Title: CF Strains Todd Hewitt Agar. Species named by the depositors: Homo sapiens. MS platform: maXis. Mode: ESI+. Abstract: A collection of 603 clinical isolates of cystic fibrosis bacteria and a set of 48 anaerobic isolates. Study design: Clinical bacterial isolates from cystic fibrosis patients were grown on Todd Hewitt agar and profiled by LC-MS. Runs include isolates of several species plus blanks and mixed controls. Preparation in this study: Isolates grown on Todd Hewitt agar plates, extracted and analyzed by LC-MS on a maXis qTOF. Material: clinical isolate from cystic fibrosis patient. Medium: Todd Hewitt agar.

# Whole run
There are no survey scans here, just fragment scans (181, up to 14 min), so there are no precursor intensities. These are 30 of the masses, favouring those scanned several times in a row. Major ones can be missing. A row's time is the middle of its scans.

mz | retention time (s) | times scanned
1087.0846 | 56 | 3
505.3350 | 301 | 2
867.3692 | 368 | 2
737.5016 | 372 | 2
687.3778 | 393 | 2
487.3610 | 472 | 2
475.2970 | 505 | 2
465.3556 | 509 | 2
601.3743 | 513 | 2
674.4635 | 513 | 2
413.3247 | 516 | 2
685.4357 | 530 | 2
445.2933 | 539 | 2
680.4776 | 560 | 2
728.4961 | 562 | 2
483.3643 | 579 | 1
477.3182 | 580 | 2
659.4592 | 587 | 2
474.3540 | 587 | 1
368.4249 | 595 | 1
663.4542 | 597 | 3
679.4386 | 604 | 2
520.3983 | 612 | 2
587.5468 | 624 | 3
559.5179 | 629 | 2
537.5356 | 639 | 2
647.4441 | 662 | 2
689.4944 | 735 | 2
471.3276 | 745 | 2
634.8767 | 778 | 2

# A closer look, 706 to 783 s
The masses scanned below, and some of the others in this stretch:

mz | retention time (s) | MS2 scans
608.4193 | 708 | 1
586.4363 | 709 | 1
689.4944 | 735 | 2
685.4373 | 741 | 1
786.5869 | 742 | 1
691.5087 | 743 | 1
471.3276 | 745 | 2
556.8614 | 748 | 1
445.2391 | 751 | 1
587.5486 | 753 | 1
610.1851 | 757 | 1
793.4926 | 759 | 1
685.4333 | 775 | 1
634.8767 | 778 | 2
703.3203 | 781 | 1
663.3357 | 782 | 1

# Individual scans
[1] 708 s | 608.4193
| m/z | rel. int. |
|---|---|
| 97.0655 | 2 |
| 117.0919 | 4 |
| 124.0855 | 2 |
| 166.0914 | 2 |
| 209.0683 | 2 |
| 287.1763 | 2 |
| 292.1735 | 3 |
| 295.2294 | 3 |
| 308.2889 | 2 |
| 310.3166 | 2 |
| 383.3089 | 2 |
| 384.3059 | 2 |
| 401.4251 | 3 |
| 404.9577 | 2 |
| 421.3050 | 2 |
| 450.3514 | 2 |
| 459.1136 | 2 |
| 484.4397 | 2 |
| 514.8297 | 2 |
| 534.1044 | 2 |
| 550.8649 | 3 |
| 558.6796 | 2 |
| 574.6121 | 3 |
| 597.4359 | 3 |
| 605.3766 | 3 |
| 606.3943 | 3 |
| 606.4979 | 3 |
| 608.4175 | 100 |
Tentative composition C36H60NNaO3P+. This ion alone may not settle the call.

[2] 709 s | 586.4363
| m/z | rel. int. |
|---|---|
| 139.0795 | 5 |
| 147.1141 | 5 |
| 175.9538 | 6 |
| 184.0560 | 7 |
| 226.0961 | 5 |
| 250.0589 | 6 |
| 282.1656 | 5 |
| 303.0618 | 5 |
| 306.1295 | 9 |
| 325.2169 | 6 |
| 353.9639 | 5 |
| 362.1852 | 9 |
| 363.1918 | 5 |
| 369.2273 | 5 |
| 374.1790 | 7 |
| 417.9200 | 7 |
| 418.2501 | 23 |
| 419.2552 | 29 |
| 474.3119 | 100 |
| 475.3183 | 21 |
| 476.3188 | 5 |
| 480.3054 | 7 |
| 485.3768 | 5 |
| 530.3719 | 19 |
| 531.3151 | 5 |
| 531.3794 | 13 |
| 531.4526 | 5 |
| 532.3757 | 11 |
C36H61NO3P+; most likely C36H60NO3P as [M+H]+. No structure assigned. Likely class: Benzene and substituted derivatives.
Assigned peaks:
- 530.3719 C32H53NO3P+ loss of C4H8
- 474.3119 C28H45NO3P+
- 418.2501 C24H37NO3P+
- 362.1852 C20H29NO3P+
Chance of each structure for C36H60NO3P [M+H]+:
- 0.11 CCCCN(CCCC)P(=O)(Oc1ccc(C(C)(C)C)cc1C(C)(C)C)Oc1ccc(C(C)(C)C)cc1C(C)(C)C (in silico)
- 0.03 CC(C)(C)c1cc(C(C)(C)C)c(OP(N)(=O)Oc2c(C(C)(C)C)cc(C(C)(C)C)cc2C(C)(C)C)c(C(C)(C)C)c1 (in silico)
- 0.86 none of these

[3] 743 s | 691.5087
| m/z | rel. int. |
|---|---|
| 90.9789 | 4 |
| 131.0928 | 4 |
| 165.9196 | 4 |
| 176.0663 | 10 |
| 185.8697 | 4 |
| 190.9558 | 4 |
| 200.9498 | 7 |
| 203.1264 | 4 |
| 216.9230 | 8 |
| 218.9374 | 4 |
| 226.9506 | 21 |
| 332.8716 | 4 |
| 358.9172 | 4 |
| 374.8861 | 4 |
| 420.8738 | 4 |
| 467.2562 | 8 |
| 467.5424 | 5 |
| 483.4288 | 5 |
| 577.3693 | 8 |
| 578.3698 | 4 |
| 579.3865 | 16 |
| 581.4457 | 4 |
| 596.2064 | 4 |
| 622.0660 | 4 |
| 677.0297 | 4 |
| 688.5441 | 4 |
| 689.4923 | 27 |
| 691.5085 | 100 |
Tentative composition C39H72NaO8+. This ion alone may not settle the call.

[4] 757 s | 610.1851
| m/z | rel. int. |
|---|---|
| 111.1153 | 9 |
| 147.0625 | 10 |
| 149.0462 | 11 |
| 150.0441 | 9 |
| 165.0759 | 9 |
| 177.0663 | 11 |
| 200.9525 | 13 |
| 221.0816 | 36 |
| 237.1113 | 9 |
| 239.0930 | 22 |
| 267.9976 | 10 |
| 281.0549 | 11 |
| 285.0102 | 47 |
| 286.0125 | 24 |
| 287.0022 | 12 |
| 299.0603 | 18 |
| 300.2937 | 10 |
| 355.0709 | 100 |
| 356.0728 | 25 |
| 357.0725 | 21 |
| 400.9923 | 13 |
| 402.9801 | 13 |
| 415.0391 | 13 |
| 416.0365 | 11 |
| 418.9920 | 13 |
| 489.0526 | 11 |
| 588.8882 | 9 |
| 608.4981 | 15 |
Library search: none. No confident formula. By mass alone: 111.1153 C8H15+.

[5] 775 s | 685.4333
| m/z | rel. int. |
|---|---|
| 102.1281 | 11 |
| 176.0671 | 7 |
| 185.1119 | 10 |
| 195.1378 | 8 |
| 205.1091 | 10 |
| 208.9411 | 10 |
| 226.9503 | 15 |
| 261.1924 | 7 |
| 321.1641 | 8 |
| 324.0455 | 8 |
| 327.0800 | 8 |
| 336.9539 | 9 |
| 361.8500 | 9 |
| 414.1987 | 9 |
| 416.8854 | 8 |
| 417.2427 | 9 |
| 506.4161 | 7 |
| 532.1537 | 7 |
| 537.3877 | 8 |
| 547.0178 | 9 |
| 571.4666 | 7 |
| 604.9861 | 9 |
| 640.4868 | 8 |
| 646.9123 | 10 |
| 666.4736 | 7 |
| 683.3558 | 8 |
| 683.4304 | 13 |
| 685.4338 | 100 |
Composition C42H63NaO4P+; not identified further. This ion alone may not settle the call.

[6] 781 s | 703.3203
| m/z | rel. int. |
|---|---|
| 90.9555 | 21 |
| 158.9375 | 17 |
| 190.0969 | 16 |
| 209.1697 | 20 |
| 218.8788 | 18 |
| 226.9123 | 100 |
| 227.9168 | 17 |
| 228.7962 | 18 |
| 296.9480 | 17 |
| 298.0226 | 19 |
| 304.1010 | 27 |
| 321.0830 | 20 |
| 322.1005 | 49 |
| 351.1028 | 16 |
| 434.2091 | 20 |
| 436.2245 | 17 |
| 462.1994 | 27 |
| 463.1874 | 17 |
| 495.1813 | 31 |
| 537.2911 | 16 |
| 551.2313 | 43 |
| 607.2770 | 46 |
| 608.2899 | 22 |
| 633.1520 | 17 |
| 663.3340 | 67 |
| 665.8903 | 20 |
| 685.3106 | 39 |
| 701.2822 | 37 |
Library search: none. No confident formula. Precursor loses H2O to 685.3106.

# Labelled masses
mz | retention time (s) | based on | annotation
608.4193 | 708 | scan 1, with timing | probably [M+Na]+ of the molecule that gives 586.4363 (C36H60NO3P)
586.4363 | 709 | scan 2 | probably C36H60NO3P [M+H]+
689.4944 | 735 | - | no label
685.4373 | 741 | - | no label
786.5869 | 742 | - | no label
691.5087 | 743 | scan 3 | tentatively C39H72NaO8+
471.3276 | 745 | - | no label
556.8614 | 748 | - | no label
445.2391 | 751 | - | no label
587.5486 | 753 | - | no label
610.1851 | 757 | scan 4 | no label
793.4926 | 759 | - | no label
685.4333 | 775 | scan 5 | probably C42H63NaO4P+
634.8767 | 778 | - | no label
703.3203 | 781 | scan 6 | no label
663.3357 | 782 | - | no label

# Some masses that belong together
- At 709 s, 2 masses probably come from one molecule, C36H60NO3P: 586.4363 [M+H]+ and 608.4193 [M+Na]+.